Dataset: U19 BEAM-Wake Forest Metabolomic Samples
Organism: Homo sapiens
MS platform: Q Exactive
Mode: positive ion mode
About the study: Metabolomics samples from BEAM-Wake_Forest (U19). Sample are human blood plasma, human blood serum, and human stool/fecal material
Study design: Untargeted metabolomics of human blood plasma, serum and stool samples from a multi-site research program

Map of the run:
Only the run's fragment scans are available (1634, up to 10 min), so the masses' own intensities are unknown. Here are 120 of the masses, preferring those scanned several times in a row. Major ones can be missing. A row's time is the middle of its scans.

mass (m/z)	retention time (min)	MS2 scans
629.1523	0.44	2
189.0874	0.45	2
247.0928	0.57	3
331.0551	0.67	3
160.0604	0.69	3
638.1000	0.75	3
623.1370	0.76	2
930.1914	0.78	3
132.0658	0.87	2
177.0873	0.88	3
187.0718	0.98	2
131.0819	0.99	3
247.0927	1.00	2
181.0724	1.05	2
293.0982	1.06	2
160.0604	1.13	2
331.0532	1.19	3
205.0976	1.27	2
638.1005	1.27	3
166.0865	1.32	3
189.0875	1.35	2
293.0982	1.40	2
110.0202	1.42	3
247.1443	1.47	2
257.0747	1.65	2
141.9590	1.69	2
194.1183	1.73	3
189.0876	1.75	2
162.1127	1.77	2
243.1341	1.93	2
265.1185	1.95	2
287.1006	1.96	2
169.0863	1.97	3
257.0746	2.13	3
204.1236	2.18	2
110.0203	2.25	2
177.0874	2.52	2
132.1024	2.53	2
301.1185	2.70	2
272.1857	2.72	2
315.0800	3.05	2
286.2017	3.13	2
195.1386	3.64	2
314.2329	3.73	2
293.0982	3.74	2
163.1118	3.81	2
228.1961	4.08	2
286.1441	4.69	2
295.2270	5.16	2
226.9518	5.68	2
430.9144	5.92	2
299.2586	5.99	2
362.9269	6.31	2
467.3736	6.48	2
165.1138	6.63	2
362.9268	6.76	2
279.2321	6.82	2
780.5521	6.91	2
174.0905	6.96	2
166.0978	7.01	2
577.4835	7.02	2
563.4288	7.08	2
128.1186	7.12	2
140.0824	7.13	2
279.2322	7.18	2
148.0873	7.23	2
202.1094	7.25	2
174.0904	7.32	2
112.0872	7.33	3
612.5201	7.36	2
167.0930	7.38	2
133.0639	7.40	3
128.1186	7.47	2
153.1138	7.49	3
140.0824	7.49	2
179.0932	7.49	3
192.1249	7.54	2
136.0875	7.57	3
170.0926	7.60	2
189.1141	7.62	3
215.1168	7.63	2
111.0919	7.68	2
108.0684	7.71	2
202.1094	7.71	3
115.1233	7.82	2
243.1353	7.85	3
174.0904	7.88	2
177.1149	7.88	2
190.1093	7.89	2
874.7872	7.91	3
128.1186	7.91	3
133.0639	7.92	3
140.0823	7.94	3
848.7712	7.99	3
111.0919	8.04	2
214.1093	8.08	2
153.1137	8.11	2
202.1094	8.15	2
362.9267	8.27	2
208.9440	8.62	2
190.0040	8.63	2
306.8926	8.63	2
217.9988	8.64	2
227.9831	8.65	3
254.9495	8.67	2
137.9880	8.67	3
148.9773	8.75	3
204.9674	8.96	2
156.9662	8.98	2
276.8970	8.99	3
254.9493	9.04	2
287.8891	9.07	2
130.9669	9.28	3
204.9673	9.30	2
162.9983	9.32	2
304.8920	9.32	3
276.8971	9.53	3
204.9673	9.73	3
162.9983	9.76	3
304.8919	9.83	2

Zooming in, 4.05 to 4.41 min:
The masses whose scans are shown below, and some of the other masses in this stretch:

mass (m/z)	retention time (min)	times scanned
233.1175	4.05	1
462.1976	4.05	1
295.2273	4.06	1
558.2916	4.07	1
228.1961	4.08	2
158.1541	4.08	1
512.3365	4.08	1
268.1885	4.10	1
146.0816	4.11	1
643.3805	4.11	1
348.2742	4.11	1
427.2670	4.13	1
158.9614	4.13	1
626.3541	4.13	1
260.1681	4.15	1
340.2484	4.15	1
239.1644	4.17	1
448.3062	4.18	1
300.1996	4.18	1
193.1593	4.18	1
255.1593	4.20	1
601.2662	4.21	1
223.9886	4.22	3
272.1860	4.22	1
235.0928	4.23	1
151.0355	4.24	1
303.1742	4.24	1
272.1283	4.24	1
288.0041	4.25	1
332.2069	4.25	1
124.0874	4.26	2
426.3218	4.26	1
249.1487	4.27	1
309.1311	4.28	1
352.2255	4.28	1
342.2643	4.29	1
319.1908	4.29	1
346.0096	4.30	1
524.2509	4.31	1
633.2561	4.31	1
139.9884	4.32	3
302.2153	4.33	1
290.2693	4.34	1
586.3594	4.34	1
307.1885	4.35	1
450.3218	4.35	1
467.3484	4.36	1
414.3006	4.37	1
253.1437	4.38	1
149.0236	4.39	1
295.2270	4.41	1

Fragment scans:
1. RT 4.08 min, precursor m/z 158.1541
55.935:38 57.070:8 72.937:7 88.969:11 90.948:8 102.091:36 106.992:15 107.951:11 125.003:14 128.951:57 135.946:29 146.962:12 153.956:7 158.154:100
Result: Losses from the precursor: C4H8 to 102.091. Tentative composition C9H20NO+. A better scan would help confirm this. Some main peaks are unassigned, so the spectrum may be mixed.

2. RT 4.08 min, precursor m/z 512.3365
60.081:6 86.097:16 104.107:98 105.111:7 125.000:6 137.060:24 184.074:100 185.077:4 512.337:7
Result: Tentatively the lipid LPC 16:0;O (C24H50NO8P, [M+H]+). Confidence 0.98.

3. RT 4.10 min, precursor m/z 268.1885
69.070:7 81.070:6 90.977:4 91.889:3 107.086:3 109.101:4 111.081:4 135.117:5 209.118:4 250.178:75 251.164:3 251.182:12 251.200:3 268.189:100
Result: Losses from the precursor: H2O to 250.178. Low-mass fragments fit 69.070 C5H9+.

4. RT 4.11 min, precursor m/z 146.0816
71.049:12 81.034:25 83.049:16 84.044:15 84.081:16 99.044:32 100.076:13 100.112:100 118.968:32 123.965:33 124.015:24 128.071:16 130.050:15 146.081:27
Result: Losses from the precursor: H2O to 128.071, CH2O2 to 100.076, C2H5NO2 to 71.049. Ion formula C6H12NO3+; adduct and structure open. This ion alone may not settle the call. Confidence 0.94.

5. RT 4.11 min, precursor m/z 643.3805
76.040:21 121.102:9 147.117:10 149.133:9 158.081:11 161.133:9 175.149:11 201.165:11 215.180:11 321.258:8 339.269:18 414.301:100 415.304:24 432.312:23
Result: Fragments: 432.312 C26H42NO4+, 414.301 C26H40NO3+, 339.269 C24H35O+, 201.165 C15H21+, 158.081 C7H12NO3+, 76.040 C2H6NO2+. Likely formula C32H51NO11 ([M+NH4]+, ion C32H55N2O11+). Confidence 0.91. Likely class: Steroids and steroid derivatives.

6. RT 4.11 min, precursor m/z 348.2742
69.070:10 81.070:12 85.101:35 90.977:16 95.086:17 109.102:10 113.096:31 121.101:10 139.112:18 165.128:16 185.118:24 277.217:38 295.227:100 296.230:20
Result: Tentatively the lipid FA 18:1;O3 (C18H34O5, [M+NH4]+). Confidence 0.56.

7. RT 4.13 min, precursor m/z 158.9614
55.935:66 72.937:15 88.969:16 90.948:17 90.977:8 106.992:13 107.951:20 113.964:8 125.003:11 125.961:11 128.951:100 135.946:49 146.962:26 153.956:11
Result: Likely salt cluster ion. Confidence 0.80.

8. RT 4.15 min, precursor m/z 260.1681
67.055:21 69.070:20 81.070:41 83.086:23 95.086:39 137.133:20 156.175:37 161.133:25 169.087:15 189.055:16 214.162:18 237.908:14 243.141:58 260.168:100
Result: Losses from the precursor: NH3 to 243.141, CH2O2 to 214.162. [M+H]+ of C13H25NO2S; best candidate, uncertain: 2-nonyl-1,3-thiazolidine-4-carboxylic acid, CCCCCCCCCC1NC(C(=O)O)CS1. Confidence 0.67.
Chance of each structure for C13H25NO2S [M+H]+: 67% 2-nonyl-1,3-thiazolidine-4-carboxylic acid, CCCCCCCCCC1NC(C(=O)O)CS1; 6% CCCCCC=CCCCNC(CS)C(=O)O; 27% other

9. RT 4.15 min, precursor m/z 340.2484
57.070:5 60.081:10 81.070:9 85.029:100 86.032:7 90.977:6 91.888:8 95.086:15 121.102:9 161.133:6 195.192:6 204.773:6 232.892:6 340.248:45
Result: Ion formula C19H34NO4+; adduct and structure open. Confidence 1.00. Likely class: Fatty Acyls.

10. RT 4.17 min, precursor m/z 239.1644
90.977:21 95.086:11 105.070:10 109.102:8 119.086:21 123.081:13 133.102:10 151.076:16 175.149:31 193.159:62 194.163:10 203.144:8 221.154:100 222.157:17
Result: Fragments: 221.154 C14H21O2+, 193.159 C13H21O+, 175.149 C13H19+. C14H22O3, [M+H]+: 3,4-Dimethyl-5-pentyl-2-furanpropanoic acid or an isomer (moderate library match). CCCCCc1oc(CCC(=O)O)c(C)c1C. Class: Lipids and lipid-like molecules / Fatty Acyls.

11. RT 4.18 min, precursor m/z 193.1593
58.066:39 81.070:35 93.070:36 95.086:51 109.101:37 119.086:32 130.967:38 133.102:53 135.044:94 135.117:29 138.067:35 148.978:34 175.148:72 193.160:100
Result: Losses from the precursor: H2O to 175.148. Ion formula C13H21O+; adduct and structure open. Possibly formed in the source. Confidence 0.98.

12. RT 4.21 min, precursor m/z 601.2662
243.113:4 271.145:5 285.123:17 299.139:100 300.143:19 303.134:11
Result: Fragments: 303.134 C16H19N2O4+, 299.139 C17H19N2O3+, 285.123 C16H17N2O3+, 271.145 C16H19N2O2+. Ion formula C33H37N4O7+; adduct and structure open. Confidence 0.95. Likely class: Tetrapyrroles and derivatives.

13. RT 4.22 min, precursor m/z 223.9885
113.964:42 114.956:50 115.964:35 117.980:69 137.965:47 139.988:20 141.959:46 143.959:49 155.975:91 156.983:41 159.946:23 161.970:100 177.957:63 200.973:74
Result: Likely inorganic or metal-containing ion. Confidence 0.80.

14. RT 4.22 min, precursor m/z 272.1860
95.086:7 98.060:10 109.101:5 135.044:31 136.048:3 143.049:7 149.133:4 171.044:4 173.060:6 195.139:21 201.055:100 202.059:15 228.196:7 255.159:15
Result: Losses from the precursor: NH3 to 255.159. Fragments: 255.159 C14H23O4+, 228.196 C13H26NO2+, 195.139 C12H19O2+, 143.049 C10H7O+, 135.044 C8H7O2+, 95.086 C7H11+. Likely formula C14H22O4 ([M+NH4]+, ion C14H26NO4+).

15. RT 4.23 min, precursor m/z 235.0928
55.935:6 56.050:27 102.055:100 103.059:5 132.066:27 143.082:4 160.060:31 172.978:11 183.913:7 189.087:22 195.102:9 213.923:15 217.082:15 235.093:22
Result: Losses from the precursor: H2O to 217.082, CH2O2 to 189.087, C2H5NO2 to 160.060. Fragment formulas: 160.060 C6H10NO4+, 102.055 C4H8NO2+. [M+H]+ of C8H14N2O6; best candidate, uncertain: Ethylenediaminetriacetic acid, O=C(O)CNCCN(CC(=O)O)CC(=O)O. Confidence 0.68. Likely class: Carboxylic acids and derivatives.
Chance of each structure for C8H14N2O6 [M+H]+: 68% Ethylenediaminetriacetic acid, O=C(O)CNCCN(CC(=O)O)CC(=O)O; 32% other

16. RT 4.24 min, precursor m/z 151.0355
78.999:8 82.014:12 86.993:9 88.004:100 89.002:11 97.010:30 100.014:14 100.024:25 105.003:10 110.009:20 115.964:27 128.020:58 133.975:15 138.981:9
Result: Reads as magnesium adduct ion (MgC5H7N2O2+). A better scan would help confirm this. Confidence 0.77.

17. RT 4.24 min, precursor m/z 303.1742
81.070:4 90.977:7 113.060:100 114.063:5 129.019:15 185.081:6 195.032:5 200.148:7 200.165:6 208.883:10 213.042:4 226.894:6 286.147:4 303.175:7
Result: Low-mass fragments fit 113.060 C6H9O2+. Ranked ion formulas (unconfirmed): C14H27N2O3S+ 0.64. Top candidate: [M+H]+ of C14H26N2O3S.

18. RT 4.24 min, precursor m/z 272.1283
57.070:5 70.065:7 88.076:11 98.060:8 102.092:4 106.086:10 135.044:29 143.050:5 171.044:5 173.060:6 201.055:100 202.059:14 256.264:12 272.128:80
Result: Level 3: C16H17NO3 | [M+H]+ | Piperyline or isomer | O=C(C=CC=Cc1ccc2c(c1)OCO2)N1CCCC1. Belongs to Benzodioxoles.

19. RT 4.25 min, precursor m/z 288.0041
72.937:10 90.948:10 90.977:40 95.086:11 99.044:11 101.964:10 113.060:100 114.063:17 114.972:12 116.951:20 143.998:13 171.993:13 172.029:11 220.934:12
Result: Unassigned.

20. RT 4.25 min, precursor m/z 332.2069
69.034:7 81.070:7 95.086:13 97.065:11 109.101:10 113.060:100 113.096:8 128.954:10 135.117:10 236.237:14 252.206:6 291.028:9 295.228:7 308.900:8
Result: Tentative composition C16H30NO6+. A better scan would help confirm this. Confidence 0.78.

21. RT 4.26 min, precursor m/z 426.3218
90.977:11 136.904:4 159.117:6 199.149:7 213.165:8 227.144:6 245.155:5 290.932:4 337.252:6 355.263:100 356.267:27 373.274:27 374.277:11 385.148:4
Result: cholic acid, CC(CCC(=O)O)C1CCC2C3C(O)CC4CC(O)CCC4(C)C3CC(O)C12C or a close isomer (C24H40O5, [M+NH4]+). Confidence 0.95. Likely class: Steroids and steroid derivatives.
Chance of each structure for C24H40O5 [M+NH4]+: 43% cholic acid, CC(CCC(=O)O)C1CCC2C3C(O)CC4CC(O)CCC4(C)C3CC(O)C12C; 10% Muricholic acid, CC(CCC(=O)O)C1CCC2C3C(O)C(O)C4CC(O)CCC4(C)C3CCC12C; 7% CC(CCC(=O)O)C1C(O)CC2C3C(O)CC4CCCCC4(C)C3CC(O)C21C; 5% CC(CCC(=O)O)C1CC(O)C2C3CCC4CC(O)CCC4(C)C3C(O)CC12C; 4% 1,3,12-Trihydroxycholan-24-oic acid, CC(CCC(=O)O)C1CCC2C3CCC4CC(O)CC(O)C4(C)C3CC(O)C12C; 31% other

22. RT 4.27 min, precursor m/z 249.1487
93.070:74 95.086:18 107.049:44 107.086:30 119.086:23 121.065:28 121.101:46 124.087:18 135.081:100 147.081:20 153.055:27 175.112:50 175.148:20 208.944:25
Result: Fragment formulas: 135.081 C9H11O+, 93.070 C7H9+. Likely formula C15H20O3 ([M+H]+, ion C15H21O3+). Confidence 0.94.

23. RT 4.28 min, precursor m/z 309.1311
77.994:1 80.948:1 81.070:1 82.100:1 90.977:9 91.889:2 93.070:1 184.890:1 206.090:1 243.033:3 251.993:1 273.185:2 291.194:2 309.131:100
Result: Tentative composition C14H22NaO6+. This ion alone may not settle the call.

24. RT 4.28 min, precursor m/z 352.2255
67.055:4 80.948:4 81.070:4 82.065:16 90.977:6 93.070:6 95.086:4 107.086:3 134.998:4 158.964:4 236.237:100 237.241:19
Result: Ion formula C16H35NO5P+; adduct and structure open. Some main peaks are unassigned, so the spectrum may be mixed.

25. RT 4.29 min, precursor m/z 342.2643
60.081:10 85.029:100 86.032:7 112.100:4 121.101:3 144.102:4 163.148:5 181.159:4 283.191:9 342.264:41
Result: CAR 12:1, C19H35NO4, [M+H]+; acylcarnitine by its class-specific fragments.

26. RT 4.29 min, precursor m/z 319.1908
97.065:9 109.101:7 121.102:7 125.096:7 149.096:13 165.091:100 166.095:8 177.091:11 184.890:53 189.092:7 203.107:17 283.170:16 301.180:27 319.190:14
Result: Losses from the precursor: H2O to 301.180, 2 H2O to 283.170. Likely formula C19H26O4 ([M+H]+, ion C19H27O4+). Confidence 0.85.
Chance of each structure for C19H26O4 [M+H]+: 11% Cc1c(C)c2c(c(C)c1O)C=CC(C)(CCCC(C)C(=O)O)O2 (in silico); 89% other

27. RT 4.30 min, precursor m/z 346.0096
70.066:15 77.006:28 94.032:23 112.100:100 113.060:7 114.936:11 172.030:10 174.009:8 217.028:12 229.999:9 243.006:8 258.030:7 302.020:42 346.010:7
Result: Reads as iron adduct ion (FeC10H14N2O8+). Confidence 0.67.

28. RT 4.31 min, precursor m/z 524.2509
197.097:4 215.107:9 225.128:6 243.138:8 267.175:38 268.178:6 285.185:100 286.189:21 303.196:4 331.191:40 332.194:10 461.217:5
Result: Likely formula C26H34O10 ([M+NH4]+, ion C26H38NO10+). Confidence 0.89. Likely class: Prenol lipids.

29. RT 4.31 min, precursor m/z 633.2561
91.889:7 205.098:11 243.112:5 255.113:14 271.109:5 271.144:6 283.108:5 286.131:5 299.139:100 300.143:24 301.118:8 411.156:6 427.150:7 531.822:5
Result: Fragment formulas: 299.139 C17H19N2O3+, 255.113 C15H15N2O2+. Tentative composition C33H37N4O9+. Confidence 0.66.

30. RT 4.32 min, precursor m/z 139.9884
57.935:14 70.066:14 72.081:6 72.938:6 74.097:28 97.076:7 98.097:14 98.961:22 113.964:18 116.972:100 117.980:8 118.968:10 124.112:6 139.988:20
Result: Likely inorganic or metal-containing ion. Confidence 0.80.

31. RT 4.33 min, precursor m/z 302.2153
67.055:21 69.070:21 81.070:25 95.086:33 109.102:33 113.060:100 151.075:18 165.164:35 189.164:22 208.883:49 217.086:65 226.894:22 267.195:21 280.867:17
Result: Low-mass fragments fit 165.164 C12H21+, 113.060 C6H9O2+, 109.102 C8H13+, 95.086 C7H11+, 81.070 C6H9+.

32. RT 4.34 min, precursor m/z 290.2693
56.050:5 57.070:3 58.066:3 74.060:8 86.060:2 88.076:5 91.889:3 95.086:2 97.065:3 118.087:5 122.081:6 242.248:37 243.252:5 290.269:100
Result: Likely formula C16H35NO3 ([M+H]+, ion C16H36NO3+). Confidence 0.88. Likely class: Organonitrogen compounds.
Chance of each structure for C16H35NO3 [M+H]+: 49% N,N-bis(2-hydroxyethyl)dodecan-1-amine oxide, CCCCCCCCCCCC[N+]([O-])(CCO)CCO; 51% other

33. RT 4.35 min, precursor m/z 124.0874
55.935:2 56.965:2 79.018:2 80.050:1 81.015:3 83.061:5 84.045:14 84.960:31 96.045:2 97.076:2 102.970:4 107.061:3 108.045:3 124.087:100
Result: Tentative composition C6H10N3+. The call may need more than this one scan.

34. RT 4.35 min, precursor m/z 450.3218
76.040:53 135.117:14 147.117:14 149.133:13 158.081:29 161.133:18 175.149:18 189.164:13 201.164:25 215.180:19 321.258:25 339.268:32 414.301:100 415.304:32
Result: Neutral losses: H4O2 (two waters) to 414.301. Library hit: Glycoursodeoxycholic acid; C26H43NO5; [M+H]+; CC(CCC(=O)NCC(=O)O)C1CCC2C3C(O)CC4CC(O)CCC4(C)C3CCC12C. Class: Lipids and lipid-like molecules > Steroids and steroid derivatives.

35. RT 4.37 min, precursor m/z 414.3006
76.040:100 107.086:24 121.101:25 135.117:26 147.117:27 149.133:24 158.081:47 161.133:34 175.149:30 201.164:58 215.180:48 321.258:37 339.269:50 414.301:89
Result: Comes out with scan 34, and together they fit one molecule, C26H43NO5, as [M+H]+ there and [M+H-2H2O]+ here. That would make the ion C26H40NO3+.

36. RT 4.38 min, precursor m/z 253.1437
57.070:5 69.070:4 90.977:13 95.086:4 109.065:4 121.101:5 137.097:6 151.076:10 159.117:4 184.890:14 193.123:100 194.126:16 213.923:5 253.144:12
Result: Losses from the precursor: C2H4O2 to 193.123. Peaks explained: 193.123 C12H17O2+, 151.076 C9H11O2+, 137.097 C9H13O+, 121.101 C9H13+, 69.070 C5H9+, 57.070 C4H9+. Tentative composition C14H21O4+. Confidence 0.70.

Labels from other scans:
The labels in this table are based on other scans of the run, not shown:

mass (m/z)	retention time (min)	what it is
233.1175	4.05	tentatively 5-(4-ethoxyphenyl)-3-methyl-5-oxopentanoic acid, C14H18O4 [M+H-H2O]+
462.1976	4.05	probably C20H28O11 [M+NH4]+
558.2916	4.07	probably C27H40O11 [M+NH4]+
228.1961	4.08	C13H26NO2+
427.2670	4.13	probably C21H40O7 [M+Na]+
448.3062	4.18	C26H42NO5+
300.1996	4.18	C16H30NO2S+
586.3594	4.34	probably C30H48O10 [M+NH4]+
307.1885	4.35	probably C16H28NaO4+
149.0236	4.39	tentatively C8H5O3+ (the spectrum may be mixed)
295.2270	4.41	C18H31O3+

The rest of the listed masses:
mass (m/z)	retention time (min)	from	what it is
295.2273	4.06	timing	probably [M+H-2H2O]+ of the molecule that gives 348.2742 (tentatively FA 18:1;O3)
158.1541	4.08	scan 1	tentatively C9H20NO+ (the spectrum may be mixed)
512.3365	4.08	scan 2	tentatively LPC 16:0;O, C24H50NO8P [M+H]+
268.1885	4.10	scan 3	not assigned
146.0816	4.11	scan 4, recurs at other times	probably C6H12NO3+ (perhaps background, or a peak's tail)
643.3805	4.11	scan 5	probably C32H51NO11 [M+NH4]+
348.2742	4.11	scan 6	tentatively FA 18:1;O3, C18H34O5 [M+NH4]+
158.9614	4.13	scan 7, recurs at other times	probably a salt cluster ion (perhaps background, or a peak's tail)
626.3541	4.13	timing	probably [M+H]+ of the molecule that gives 643.3805 (C32H51NO11)
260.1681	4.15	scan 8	tentatively 2-nonyl-1,3-thiazolidine-4-carboxylic acid, C13H25NO2S [M+H]+
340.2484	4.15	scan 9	C19H34NO4+
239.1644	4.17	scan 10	tentatively 3,4-Dimethyl-5-pentyl-2-furanpropanoic acid or an isomer, C14H22O3 [M+H]+
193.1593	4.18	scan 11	C13H21O+
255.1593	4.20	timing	probably [M+H]+ of the molecule that gives 272.1860 (C14H22O4)
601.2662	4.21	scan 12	C33H37N4O7+
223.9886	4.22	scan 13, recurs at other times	probably an inorganic or metal-containing ion (perhaps background, or a peak's tail)
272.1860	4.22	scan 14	probably C14H22O4 [M+NH4]+
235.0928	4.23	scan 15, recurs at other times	tentatively Ethylenediaminetriacetic acid, C8H14N2O6 [M+H]+ (perhaps background, or a peak's tail)
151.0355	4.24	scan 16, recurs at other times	probably a magnesium adduct ion (perhaps background, or a peak's tail)
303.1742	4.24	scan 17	not assigned
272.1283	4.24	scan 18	tentatively Piperyline or an isomer, C16H17NO3 [M+H]+
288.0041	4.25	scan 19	not assigned
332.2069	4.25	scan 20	tentatively C16H30NO6+
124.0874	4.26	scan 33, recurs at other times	tentatively C6H10N3+ (perhaps background, or a peak's tail)
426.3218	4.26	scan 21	cholic acid or an isomer, C24H40O5 [M+NH4]+
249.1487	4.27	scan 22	probably C15H20O3 [M+H]+
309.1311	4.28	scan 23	tentatively C14H22NaO6+
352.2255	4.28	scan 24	probably C16H35NO5P+ (the spectrum may be mixed)
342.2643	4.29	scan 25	CAR 12:1, C19H35NO4 [M+H]+
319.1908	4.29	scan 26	probably C19H26O4 [M+H]+
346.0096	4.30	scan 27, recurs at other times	probably an iron adduct ion (perhaps background, or a peak's tail)
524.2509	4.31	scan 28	probably C26H34O10 [M+NH4]+
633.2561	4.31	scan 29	tentatively C33H37N4O9+
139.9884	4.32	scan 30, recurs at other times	probably an inorganic or metal-containing ion (perhaps background, or a peak's tail)
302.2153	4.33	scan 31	not assigned
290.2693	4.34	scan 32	probably C16H35NO3 [M+H]+
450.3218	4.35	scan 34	putatively Glycoursodeoxycholic acid, C26H43NO5 [M+H]+
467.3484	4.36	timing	probably [M+NH4]+ of the molecule that gives 450.3218 (putatively Glycoursodeoxycholic acid)
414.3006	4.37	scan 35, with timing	probably [M+H-2H2O]+ of the molecule that gives 450.3218 (putatively Glycoursodeoxycholic acid)
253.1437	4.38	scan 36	tentatively C14H21O4+

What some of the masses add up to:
- At 4.11 min, 2 masses probably come from one molecule, C32H51NO11: 643.3805 [M+NH4]+ and 626.3541 [M+H]+.
- At 4.11 min, 2 masses probably come from one molecule, tentatively FA 18:1;O3 (C18H34O5): 348.2742 [M+NH4]+ and 295.2273 [M+H-2H2O]+.
- At 4.22 min, 2 masses probably come from one molecule, C14H22O4: 272.1860 [M+NH4]+ and 255.1593 [M+H]+.
- At 4.35 min, 3 masses probably come from one molecule, putatively Glycoursodeoxycholic acid (C26H43NO5): 450.3218 [M+H]+, 467.3484 [M+NH4]+ and 414.3006 [M+H-2H2O]+.